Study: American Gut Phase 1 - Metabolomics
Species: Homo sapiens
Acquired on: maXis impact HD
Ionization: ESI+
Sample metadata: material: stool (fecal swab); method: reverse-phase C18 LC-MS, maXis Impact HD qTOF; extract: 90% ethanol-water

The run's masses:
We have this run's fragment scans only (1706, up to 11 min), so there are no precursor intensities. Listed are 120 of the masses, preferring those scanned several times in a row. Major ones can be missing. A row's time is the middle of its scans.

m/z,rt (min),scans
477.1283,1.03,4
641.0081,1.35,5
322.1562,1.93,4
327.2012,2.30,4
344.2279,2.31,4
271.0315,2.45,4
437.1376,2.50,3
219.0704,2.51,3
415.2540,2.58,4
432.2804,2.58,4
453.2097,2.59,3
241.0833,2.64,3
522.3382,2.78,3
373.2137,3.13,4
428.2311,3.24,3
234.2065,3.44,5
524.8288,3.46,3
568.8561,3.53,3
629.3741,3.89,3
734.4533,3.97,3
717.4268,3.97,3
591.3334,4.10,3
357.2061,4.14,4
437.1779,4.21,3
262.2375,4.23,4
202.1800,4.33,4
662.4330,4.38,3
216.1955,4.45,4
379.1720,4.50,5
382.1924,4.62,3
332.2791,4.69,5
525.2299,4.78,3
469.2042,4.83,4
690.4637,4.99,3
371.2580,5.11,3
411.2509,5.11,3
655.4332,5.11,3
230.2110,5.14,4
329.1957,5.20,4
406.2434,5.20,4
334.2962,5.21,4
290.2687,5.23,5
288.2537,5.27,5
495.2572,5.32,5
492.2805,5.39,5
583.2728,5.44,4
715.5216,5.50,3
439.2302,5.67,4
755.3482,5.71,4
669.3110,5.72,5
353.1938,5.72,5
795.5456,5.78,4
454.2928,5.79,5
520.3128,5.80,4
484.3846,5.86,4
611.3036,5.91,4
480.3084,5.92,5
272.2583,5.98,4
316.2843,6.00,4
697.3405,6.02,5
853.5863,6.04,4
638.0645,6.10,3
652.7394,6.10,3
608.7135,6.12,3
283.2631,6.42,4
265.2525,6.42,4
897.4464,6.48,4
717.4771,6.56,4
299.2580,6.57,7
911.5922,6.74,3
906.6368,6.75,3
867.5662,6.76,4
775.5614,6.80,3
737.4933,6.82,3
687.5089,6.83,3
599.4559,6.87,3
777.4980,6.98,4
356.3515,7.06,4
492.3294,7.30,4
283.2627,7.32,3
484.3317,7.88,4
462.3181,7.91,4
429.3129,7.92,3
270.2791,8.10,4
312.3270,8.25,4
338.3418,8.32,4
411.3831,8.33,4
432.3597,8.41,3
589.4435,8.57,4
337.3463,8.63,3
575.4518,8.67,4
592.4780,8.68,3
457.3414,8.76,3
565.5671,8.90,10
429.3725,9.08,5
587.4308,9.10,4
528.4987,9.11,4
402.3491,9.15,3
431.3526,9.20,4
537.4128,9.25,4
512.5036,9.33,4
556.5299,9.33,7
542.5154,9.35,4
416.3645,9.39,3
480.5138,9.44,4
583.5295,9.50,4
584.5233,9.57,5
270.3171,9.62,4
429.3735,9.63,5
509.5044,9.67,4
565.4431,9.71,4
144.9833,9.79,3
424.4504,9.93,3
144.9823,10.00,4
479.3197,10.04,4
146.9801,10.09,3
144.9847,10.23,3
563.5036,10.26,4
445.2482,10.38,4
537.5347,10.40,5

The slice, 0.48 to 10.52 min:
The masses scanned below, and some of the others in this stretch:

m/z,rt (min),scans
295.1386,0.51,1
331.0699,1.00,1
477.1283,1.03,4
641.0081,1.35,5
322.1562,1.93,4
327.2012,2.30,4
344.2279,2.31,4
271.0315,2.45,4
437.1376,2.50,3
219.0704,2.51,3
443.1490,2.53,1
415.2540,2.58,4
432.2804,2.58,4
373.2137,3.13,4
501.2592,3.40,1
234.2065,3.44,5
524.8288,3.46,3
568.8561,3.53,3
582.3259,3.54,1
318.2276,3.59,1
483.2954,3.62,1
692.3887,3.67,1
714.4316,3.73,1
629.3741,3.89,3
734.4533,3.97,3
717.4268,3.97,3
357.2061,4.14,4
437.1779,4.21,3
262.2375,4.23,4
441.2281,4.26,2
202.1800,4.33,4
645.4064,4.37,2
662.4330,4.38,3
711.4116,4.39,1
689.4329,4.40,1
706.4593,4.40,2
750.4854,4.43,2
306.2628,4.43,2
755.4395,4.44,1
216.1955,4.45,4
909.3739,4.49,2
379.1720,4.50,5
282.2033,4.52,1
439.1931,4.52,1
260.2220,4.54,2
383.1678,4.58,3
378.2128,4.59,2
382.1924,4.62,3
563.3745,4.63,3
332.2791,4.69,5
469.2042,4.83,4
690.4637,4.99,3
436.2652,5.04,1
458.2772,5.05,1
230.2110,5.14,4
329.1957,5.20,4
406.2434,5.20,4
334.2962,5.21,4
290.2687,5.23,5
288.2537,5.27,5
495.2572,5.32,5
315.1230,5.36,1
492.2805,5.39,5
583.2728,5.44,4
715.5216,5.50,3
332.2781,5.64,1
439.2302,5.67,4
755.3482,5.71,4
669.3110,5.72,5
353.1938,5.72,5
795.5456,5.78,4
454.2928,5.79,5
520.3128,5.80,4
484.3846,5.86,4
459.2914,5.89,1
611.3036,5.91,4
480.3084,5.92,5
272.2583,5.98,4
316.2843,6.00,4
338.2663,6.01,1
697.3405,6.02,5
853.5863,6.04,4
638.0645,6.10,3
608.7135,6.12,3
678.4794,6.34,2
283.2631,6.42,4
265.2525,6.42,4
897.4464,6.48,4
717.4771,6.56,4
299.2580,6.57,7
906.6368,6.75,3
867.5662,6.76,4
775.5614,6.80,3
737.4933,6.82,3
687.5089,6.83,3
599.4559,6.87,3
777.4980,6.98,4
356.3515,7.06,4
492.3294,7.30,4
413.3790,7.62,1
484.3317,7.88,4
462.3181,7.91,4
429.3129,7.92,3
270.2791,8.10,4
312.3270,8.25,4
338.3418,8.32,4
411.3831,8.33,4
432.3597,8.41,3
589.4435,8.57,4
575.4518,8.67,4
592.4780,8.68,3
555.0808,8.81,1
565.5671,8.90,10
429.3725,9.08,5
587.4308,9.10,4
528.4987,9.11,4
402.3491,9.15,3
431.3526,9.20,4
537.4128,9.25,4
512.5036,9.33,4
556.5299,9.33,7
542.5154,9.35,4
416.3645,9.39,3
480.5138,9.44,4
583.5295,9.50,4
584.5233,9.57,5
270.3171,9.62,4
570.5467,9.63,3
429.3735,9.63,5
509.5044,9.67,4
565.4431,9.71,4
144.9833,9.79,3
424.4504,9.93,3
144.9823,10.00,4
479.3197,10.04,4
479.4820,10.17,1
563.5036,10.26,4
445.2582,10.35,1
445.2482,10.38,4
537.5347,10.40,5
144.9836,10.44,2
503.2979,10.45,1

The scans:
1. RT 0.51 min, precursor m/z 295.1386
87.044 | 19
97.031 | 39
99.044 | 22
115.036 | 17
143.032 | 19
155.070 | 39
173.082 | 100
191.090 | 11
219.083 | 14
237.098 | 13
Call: Tentative composition C12H23O8+. Estimated probability 0.79.
Chance of each structure for C12H22O8 [M+H]+:
CC(O)COC(C)COC(=O)C(O)(O)CCCC(=O)O, p=38%
CC(CO)OC(=O)C(=C(CO)CO)C(CO)(CO)CO, p=7%
other, p=55%
Assigned peaks:
m/z 237.098 C9H17O7+ (C3H6O lost)
m/z 191.090 C8H15O5+
m/z 173.082 C8H13O4+
m/z 155.070 C8H11O3+
m/z 99.044 C5H7O2+
m/z 87.044 C4H7O2+

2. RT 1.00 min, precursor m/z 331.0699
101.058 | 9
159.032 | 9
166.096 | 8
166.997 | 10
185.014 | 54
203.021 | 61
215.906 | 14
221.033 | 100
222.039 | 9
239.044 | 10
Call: Fragments with one fitting formula: 166.096 C8H12N3O+. Candidate ion formulas, none certain: C11H15N4O6S+, score 0.21.

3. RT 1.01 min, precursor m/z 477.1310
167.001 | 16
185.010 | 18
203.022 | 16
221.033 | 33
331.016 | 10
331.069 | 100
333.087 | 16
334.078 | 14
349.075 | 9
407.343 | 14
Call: Reads as metal adduct ion. This scan alone may not settle the call. Estimated probability 0.69.

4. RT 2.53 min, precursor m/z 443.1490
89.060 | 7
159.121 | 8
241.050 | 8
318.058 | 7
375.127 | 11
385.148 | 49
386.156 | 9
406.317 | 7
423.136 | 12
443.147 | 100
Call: Fragments with one fitting formula: 89.060 C4H9O2+.

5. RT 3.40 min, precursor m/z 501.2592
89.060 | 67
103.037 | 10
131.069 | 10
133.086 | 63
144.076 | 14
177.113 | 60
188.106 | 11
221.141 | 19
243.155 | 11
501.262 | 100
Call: Fragments with one fitting formula: 144.076 C5H10N3O2+, 133.086 C6H13O3+, 89.060 C4H9O2+.

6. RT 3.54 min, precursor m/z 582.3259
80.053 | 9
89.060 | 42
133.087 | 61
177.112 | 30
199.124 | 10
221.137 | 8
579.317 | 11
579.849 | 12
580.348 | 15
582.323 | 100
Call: Fragments with one fitting formula: 89.060 C4H9O2+.

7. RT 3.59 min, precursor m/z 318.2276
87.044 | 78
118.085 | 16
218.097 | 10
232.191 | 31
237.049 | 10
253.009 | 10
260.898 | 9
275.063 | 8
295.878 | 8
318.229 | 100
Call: Tentative composition C16H32NO5+. Estimated probability 0.58.
Assigned peaks:
m/z 318.229 C16H32NO5+ (precursor)
m/z 232.191 C12H26NO3+ (C4H6O2 lost)
m/z 87.044 C4H7O2+

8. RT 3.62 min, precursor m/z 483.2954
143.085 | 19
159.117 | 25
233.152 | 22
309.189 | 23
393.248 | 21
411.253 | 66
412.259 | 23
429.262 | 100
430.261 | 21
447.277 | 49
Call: Likely formula C26H42O8 ([M+H]+, ion C26H43O8+). This scan alone may not settle the call. Estimated probability 0.78.
Assigned peaks:
m/z 429.262 C26H37O5+ (3 H2O lost)
m/z 411.253 C26H35O4+
m/z 393.248 C19H37O8+ (C7H6 lost)
m/z 309.189 C14H29O7+
m/z 233.152 C15H21O2+
m/z 159.117 C12H15+
m/z 143.085 C11H11+

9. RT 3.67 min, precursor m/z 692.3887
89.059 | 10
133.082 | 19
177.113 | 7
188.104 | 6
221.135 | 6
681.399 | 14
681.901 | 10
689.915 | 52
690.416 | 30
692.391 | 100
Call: Fragments with one fitting formula: 89.059 C4H9O2+.

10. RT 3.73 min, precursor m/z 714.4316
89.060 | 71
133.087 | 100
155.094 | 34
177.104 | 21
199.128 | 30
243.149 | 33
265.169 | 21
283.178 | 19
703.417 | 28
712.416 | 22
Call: Fragments with one fitting formula: 133.087 C6H13O3+, 89.060 C4H9O2+.

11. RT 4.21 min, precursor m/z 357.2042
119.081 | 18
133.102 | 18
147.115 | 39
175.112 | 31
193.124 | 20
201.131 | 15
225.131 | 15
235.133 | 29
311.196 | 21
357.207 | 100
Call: The ion is C22H29O4+. This scan alone may not settle the call.

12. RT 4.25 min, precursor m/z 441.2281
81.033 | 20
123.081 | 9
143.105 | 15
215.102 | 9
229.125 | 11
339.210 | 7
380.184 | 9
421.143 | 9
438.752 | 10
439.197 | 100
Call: Tentative composition C26H33O6+. This scan alone may not settle the call. Much of the strong signal is not assigned to this ion.

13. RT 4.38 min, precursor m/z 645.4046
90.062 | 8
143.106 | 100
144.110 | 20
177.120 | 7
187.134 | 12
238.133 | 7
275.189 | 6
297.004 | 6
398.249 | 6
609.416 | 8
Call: Tentative composition C30H61O14+. Estimated probability 0.60.
Chance of each structure for C30H60O14 [M+H]+:
CCCCCC(=O)OCCOCCOCCOCCOCCOCCOCCOCCOCCOCCOCCOCCO, p=15%
other, p=85%
Assigned peaks:
m/z 143.106 C8H15O2+

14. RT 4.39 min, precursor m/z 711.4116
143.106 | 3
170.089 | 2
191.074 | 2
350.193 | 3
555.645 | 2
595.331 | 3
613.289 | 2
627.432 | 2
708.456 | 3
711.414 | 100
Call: Tentative composition C32H64NaO15+. This ion alone may not settle the call.

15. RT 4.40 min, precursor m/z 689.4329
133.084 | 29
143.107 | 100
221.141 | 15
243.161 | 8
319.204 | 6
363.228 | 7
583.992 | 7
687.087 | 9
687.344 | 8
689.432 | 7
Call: Tentative composition C32H65O15+. This ion alone may not settle the call. Estimated probability 0.76.
Assigned peaks:
m/z 689.432 C32H65O15+ (precursor)
m/z 319.204 C23H27O+
m/z 143.107 C8H15O2+

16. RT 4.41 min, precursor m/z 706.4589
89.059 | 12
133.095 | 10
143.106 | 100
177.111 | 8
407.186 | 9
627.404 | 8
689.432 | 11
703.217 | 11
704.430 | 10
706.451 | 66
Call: Losses from the precursor: NH3 to 689.432. Fragments with one fitting formula: 89.059 C4H9O2+.

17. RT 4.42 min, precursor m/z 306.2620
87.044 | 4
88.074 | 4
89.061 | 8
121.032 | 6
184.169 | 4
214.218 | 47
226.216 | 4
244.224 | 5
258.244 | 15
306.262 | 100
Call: Tentative composition C16H36NO4+. This scan alone may not settle the call.

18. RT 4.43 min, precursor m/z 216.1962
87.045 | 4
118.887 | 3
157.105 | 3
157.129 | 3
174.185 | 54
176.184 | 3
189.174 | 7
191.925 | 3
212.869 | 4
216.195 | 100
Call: Likely formula C12H25NO2 ([M+H]+, ion C12H26NO2+). Estimated probability 0.92. Class: Carboxylic acids and derivatives. This scan alone may not settle the call.
Chance of each structure for C12H25NO2 [M+H]+:
CCCCCCCCN(CCO)C(C)=O (in silico), p=18%
other, p=82%
Assigned peaks:
m/z 216.195 C12H26NO2+ (precursor)
m/z 174.185 C10H24NO+ (C2H2O lost)

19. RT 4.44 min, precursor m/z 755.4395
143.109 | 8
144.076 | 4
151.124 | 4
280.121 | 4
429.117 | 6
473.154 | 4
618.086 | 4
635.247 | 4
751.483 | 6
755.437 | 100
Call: Tentative composition C34H68NaO16+. This ion alone may not settle the call.

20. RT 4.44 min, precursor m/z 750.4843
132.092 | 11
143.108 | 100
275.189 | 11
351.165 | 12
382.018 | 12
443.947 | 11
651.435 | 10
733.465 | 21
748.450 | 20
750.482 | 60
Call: Tentative composition C34H72NO16+. This scan alone may not settle the call.

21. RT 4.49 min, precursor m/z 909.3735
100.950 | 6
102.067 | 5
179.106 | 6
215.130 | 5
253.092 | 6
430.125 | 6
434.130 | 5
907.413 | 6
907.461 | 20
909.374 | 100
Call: Unknown.

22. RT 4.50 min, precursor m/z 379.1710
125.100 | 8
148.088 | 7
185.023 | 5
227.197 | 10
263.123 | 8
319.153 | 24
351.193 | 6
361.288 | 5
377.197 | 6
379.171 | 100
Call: Tentative composition C18H28NaO7+. This scan alone may not settle the call.

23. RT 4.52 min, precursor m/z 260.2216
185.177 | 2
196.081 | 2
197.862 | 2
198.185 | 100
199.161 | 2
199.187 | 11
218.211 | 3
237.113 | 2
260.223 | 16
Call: Likely formula C14H29NO3 ([M+H]+, ion C14H30NO3+). This scan alone may not settle the call. Estimated probability 0.77.
Chance of each structure for C14H29NO3 [M+H]+:
N-[2-(2-hydroxyethoxy)ethyl]decanamide, CCCCCCCCCC(=O)NCCOCCO, p=14%
N-[2-(2-hydroxyethoxy)ethyl]-N-octylacetamide, CCCCCCCCN(CCOCCO)C(C)=O, p=5%
N-[3-(2-hydroxyethoxy)propyl]nonanamide, CCCCCCCCC(=O)NCCCOCCO, p=4%
other, p=77%
Assigned peaks:
m/z 260.223 C14H30NO3+ (precursor)
m/z 198.185 C12H24NO+ (C2H6O2 lost)

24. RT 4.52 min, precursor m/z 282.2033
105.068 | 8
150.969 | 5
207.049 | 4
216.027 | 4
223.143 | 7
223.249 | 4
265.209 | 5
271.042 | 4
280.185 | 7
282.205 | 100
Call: Comes out with scan 23, and together they fit one molecule, C14H29NO3, as [M+H]+ there and [M+Na]+ here. So this ion is probably C14H29NNaO3+.

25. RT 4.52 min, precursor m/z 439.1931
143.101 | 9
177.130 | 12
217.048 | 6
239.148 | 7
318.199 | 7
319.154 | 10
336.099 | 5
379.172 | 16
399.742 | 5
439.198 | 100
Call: Losses from the precursor: C2H4O2 to 379.172.

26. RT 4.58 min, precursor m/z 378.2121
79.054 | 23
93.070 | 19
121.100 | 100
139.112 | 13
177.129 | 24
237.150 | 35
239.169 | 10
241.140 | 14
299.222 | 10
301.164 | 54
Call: Tentative composition C17H32NO8+.

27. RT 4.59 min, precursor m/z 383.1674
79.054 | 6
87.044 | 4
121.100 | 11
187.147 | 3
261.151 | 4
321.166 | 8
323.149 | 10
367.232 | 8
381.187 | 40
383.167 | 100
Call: Tentative composition C17H28NaO8+.

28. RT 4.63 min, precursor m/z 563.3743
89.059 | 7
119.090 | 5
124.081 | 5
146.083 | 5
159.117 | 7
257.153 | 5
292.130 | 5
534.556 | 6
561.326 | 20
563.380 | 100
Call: Fragments with one fitting formula: 159.117 C12H15+, 89.059 C4H9O2+.

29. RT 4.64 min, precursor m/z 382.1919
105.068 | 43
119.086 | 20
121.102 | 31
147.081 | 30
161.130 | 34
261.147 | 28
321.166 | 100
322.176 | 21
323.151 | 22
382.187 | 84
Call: Tentative composition C22H25FN3O2+. This scan alone may not settle the call.

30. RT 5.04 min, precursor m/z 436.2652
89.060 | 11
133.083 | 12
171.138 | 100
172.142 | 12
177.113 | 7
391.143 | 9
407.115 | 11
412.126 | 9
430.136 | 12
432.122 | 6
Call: Fragments with one fitting formula: 171.138 C10H19O2+, 89.060 C4H9O2+.

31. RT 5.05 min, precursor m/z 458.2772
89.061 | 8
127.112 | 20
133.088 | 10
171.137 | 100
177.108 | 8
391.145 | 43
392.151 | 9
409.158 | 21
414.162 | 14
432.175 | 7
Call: Tentative composition C20H44NO8S+. The call may need more than this one scan. Estimated probability 0.56.
Chance of each structure for C20H40O8S [M+NH4]+:
CCCCCCCCCCCCOCCOCCOCCOS(=O)(=O)OC(C)=O (in silico), p=10%
other, p=90%
Assigned peaks:
m/z 171.137 C10H19O2+
m/z 127.112 C8H15O+

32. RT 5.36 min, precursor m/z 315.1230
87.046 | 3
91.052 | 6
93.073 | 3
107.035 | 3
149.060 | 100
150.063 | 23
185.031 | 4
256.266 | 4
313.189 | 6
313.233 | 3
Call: [M+H]+ of C18H18O5; a weak lead is Diethylene glycol dibenzoate, O=C(OCCOCCOC(=O)c1ccccc1)c1ccccc1 or something close to it. This scan alone may not settle the call. Estimated probability 0.55.
Chance of each structure for C18H18O5 [M+H]+:
Diethylene glycol dibenzoate, O=C(OCCOCCOC(=O)c1ccccc1)c1ccccc1, p=33%
other, p=67%
Assigned peaks:
m/z 149.060 C9H9O2+

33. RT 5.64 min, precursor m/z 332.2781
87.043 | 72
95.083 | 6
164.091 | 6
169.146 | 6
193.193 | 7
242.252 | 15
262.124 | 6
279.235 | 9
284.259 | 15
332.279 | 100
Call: Fragments with one fitting formula: 87.043 C4H7O2+. Candidate ion formulas, none certain: C18H38NO4+, score 0.27.

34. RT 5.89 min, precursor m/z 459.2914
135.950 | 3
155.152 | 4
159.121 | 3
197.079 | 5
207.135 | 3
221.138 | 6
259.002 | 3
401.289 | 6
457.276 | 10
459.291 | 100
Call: Unassigned.

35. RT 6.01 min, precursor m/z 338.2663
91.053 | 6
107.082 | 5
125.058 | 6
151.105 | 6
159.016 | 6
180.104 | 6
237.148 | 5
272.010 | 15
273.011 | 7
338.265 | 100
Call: The ion is C18H37NNaO3+. This ion alone may not settle the call.

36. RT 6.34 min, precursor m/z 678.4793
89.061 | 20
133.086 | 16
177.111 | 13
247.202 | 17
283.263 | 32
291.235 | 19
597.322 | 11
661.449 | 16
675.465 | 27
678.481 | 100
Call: The ion is C35H68NO11+. This scan alone may not settle the call.

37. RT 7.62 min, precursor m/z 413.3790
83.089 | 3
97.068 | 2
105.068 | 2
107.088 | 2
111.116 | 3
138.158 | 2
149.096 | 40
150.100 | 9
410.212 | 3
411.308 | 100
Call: The ion is C29H49O+. This scan alone may not settle the call. Much of the strong signal is not assigned to this ion.

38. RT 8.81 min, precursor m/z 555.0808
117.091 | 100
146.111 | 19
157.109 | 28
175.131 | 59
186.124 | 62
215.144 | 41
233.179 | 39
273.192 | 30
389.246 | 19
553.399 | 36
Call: Fragments with one fitting formula: 117.091 C6H13O2+.

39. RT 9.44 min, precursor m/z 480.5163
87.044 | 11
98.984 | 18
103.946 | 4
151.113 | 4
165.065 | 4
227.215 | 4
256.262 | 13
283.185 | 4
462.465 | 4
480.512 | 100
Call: Tentative composition C32H66NO+. This scan alone may not settle the call.

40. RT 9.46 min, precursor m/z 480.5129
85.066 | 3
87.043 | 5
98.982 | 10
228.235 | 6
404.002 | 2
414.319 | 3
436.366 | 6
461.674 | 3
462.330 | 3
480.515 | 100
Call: Tentative composition C32H66NO+. This scan alone may not settle the call.

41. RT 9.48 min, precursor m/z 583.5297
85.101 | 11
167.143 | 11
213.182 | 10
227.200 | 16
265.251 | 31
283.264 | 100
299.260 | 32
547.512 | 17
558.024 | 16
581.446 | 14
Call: Tentative composition C36H71O5+. Estimated probability 0.83.
Chance of each structure for C36H70O5 [M+H]+:
2-(2-hexadecanoyloxyethoxy)ethyl hexadecanoate, CCCCCCCCCCCCCCCC(=O)OCCOCCOC(=O)CCCCCCCCCCCCCCC, p=9%
12-(12-hydroxyoctadecanoyloxy)octadecanoic acid, CCCCCCC(O)CCCCCCCCCCC(=O)OC(CCCCCC)CCCCCCCCCCC(=O)O, p=6%
other, p=85%
Assigned peaks:
m/z 283.264 C18H35O2+
m/z 265.251 C18H33O+
m/z 227.200 C14H27O2+
m/z 167.143 C11H19O+
m/z 85.101 C6H13+

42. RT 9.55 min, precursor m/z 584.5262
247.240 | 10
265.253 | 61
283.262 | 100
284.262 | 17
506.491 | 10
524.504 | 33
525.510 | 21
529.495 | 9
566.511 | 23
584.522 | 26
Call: Tentative composition C35H70NO5+. Estimated probability 0.56.
Assigned peaks:
m/z 584.522 C35H70NO5+ (precursor)
m/z 566.511 C35H68NO4+ (H2O lost)
m/z 524.504 C33H66NO3+ (C2H4O2 lost)
m/z 506.491 C33H64NO2+ (C2H6O3 lost)
m/z 283.262 C18H35O2+
m/z 265.253 C18H33O+
m/z 247.240 C18H31+

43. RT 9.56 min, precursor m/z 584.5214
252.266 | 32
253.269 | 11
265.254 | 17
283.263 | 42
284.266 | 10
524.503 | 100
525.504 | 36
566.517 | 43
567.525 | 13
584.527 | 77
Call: Tentative composition C35H70NO5+. This scan alone may not settle the call. Estimated probability 0.89.
Assigned peaks:
m/z 584.527 C35H70NO5+ (precursor)
m/z 524.503 C33H66NO3+ (C2H4O2 lost)
m/z 283.263 C18H35O2+
m/z 265.254 C18H33O+

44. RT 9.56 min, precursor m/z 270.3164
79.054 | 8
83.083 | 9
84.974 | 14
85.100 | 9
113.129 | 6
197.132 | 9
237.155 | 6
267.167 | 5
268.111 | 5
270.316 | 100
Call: Tentative composition C18H40N+.

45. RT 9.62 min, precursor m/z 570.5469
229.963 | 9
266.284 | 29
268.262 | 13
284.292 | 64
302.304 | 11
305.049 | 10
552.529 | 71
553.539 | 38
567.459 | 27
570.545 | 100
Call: Tentative composition C35H72NO4+.

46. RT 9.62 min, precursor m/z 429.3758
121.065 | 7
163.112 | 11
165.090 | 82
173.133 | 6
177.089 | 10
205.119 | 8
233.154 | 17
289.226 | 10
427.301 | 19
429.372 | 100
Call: Fragments with one fitting formula: 173.133 C13H17+, 163.112 C11H15O+.

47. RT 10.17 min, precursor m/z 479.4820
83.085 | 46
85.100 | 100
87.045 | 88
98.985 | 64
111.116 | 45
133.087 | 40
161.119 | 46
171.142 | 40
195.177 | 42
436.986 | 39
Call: Fragments with one fitting formula: 85.100 C6H13+, 83.085 C6H11+.

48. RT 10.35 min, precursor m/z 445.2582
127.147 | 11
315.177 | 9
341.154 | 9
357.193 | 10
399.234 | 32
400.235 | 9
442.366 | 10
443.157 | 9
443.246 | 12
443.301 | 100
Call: Fragments with one fitting formula: 127.147 C9H19+.

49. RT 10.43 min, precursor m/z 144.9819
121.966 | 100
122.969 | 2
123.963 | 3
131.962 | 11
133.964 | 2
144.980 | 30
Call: Reads as inorganic or metal-containing ion. Estimated probability 0.80.

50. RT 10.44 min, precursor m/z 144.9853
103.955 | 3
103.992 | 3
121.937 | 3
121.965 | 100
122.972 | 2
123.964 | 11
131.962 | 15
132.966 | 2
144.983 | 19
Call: Tentative composition C5H2N2NaS+. Much of the strong signal is not assigned to this ion.

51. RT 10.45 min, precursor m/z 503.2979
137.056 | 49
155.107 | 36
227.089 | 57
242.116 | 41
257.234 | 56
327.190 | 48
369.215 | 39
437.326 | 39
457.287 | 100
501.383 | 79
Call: Tentative composition C27H44NaO7+.

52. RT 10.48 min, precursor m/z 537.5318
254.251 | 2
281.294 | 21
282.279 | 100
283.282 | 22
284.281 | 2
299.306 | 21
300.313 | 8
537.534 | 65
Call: [M+H]+ of C34H68N2O2; a weak lead is N-[2-(hexadecanoylamino)ethyl]hexadecanamide, CCCCCCCCCCCCCCCC(=O)NCCNC(=O)CCCCCCCCCCCCCCC or something close to it. Estimated probability 0.68. Class: Fatty Acyls.
Assigned peaks:
m/z 537.534 C34H69N2O2+ (precursor)
m/z 299.306 C18H39N2O+
m/z 282.279 C18H36NO+
m/z 281.294 C18H37N2+

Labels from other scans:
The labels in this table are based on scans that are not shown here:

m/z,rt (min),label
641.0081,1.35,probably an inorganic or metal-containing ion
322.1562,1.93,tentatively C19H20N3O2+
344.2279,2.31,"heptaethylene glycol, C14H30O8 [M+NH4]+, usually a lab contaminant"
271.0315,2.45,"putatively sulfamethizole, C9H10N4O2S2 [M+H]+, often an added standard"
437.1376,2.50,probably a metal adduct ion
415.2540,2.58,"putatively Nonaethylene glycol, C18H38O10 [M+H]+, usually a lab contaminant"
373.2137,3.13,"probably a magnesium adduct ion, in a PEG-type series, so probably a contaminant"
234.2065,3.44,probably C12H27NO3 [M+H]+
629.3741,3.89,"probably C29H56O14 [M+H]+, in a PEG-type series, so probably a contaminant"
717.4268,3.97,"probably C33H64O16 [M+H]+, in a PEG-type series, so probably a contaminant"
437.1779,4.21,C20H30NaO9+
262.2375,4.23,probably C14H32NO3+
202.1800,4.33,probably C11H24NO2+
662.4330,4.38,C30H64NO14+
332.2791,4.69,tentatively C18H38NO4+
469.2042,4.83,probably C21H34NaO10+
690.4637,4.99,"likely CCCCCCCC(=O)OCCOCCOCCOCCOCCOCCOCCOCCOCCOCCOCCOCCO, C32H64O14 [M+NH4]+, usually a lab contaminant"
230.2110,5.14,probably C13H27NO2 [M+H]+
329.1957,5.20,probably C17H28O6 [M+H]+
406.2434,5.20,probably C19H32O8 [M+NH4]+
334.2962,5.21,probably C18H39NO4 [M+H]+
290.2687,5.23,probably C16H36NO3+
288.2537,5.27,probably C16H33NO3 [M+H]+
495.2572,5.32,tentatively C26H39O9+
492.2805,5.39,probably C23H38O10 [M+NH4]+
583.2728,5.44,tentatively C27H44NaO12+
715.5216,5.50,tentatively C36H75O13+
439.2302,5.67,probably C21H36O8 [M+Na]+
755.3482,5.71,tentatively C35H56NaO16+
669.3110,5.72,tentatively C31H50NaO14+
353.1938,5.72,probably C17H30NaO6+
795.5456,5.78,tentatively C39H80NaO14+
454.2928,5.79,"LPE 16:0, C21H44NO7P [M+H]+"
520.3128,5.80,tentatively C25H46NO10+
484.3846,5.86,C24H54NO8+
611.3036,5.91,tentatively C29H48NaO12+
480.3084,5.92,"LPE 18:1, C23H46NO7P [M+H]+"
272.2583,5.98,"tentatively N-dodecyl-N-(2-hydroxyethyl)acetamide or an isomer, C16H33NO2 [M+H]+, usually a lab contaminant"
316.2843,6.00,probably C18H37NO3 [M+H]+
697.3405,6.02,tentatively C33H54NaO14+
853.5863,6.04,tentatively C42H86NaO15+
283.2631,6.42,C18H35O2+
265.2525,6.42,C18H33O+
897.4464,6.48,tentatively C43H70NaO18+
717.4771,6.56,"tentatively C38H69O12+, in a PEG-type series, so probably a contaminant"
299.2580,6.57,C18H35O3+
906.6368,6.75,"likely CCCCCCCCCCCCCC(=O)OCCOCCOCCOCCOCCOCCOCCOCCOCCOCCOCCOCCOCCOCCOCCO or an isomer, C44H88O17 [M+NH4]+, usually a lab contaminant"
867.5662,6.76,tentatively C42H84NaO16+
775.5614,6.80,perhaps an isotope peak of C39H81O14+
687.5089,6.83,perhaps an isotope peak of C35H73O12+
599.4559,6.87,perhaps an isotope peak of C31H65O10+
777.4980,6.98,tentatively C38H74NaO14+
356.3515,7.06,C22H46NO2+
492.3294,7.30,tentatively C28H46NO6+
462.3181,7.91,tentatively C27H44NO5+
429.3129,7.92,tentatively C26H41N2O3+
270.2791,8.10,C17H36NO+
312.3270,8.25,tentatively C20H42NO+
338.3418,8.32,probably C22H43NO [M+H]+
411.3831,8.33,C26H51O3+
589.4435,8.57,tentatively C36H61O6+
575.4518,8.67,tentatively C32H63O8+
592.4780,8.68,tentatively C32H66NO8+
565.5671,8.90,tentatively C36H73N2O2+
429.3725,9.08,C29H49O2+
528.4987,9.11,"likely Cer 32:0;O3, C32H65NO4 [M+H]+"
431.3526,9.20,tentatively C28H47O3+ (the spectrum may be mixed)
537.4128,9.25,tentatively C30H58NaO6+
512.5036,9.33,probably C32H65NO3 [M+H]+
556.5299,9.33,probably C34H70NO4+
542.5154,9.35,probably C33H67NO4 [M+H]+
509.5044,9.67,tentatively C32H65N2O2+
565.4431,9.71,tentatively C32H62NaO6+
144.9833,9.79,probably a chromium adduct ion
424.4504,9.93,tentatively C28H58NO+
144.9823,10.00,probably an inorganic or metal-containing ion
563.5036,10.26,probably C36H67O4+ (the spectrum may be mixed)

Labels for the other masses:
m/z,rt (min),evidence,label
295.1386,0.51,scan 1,tentatively C12H23O8+
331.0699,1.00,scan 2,unlabelled
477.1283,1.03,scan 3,probably a metal adduct ion
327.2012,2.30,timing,"probably [M+H]+ of the molecule that gives 344.2279 (heptaethylene glycol), usually a lab contaminant"
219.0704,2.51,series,"probably an ethoxylated polymer, one of a series with steps of C2H4O"
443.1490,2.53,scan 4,unlabelled
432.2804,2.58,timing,"probably [M+NH4]+ of the molecule that gives 415.2540 (putatively Nonaethylene glycol), usually a lab contaminant"
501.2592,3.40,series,"probably an ethoxylated polymer, one of a series with steps of C2H4O"
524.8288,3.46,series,"probably an ethoxylated polymer, one of a series with steps of C2H4O"
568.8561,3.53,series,"probably an ethoxylated polymer, one of a series with steps of C2H4O"
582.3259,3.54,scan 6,unlabelled
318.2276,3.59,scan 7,tentatively C16H32NO5+
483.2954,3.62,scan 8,probably C26H42O8 [M+H]+
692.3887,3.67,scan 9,unlabelled
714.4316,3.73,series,"probably an ethoxylated polymer, one of a series with steps of C2H4O"
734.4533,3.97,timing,"probably [M+NH4]+ of the molecule that gives 717.4268 (C33H64O16), in a PEG-type series, so probably a contaminant"
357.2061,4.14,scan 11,probably C22H29O4+
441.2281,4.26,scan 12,tentatively C26H33O6+ (the spectrum may be mixed)
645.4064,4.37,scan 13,"tentatively C30H61O14+, in a PEG-type series, so probably a contaminant"
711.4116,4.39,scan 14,tentatively C32H64NaO15+
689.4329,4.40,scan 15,"tentatively C32H65O15+, in a PEG-type series, so probably a contaminant"
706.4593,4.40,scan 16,unlabelled
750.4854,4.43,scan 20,tentatively C34H72NO16+
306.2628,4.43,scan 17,tentatively C16H36NO4+
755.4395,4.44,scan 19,tentatively C34H68NaO16+
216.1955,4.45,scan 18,probably C12H25NO2 [M+H]+
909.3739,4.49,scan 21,unlabelled
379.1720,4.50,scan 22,tentatively C18H28NaO7+
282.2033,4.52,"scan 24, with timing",probably [M+Na]+ of the molecule that gives 260.2220 (C14H29NO3)
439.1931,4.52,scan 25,unlabelled
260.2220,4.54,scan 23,probably C14H29NO3 [M+H]+
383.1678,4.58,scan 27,tentatively C17H28NaO8+
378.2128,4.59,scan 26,tentatively C17H32NO8+
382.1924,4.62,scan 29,tentatively C22H25FN3O2+
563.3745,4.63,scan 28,unlabelled
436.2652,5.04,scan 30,unlabelled
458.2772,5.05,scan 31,tentatively C20H44NO8S+
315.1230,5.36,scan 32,"tentatively Diethylene glycol dibenzoate or an isomer, C18H18O5 [M+H]+, usually a lab contaminant"
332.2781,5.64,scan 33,unlabelled
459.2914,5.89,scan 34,unlabelled
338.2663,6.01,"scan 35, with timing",probably [M+Na]+ of the molecule that gives 316.2843 (C18H37NO3)
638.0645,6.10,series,"probably an ethoxylated polymer, one of a series with steps of C2H4O"
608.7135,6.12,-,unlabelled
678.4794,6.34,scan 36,probably C35H68NO11+
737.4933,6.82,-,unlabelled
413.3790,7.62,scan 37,probably C29H49O+ (the spectrum may be mixed)
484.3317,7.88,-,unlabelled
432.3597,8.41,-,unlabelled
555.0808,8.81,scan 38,unlabelled
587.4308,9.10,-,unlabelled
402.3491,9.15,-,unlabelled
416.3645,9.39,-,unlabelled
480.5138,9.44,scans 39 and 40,tentatively C32H66NO+
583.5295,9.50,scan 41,tentatively C36H71O5+
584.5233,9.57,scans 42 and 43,tentatively C35H70NO5+
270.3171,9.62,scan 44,tentatively C18H40N+
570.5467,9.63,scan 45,tentatively C35H72NO4+
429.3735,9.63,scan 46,unlabelled
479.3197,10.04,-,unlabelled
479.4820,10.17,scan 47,unlabelled
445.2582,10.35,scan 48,unlabelled
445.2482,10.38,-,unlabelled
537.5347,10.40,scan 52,"tentatively N-[2-(hexadecanoylamino)ethyl]hexadecanamide or an isomer, C34H68N2O2 [M+H]+, usually a lab contaminant"
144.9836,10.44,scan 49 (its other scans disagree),probably an inorganic or metal-containing ion
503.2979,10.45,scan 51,tentatively C27H44NaO7+

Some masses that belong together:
- At 2.31 min, 2 masses probably come from one molecule, heptaethylene glycol (C14H30O8), usually a lab contaminant: 344.2279 [M+NH4]+ and 327.2012 [M+H]+.
- At 2.58 min, 2 masses probably come from one molecule, putatively Nonaethylene glycol (C18H38O10), usually a lab contaminant: 415.2540 [M+H]+ and 432.2804 [M+NH4]+.
- At 3.97 min, 2 masses probably come from one molecule, C33H64O16, in a PEG-type series, so probably a contaminant: 717.4268 [M+H]+ and 734.4533 [M+NH4]+.
- At 4.54 min, 2 masses probably come from one molecule, C14H29NO3: 260.2220 [M+H]+ and 282.2033 [M+Na]+.
- At 6.00 min, 2 masses probably come from one molecule, C18H37NO3: 316.2843 [M+H]+ and 338.2663 [M+Na]+.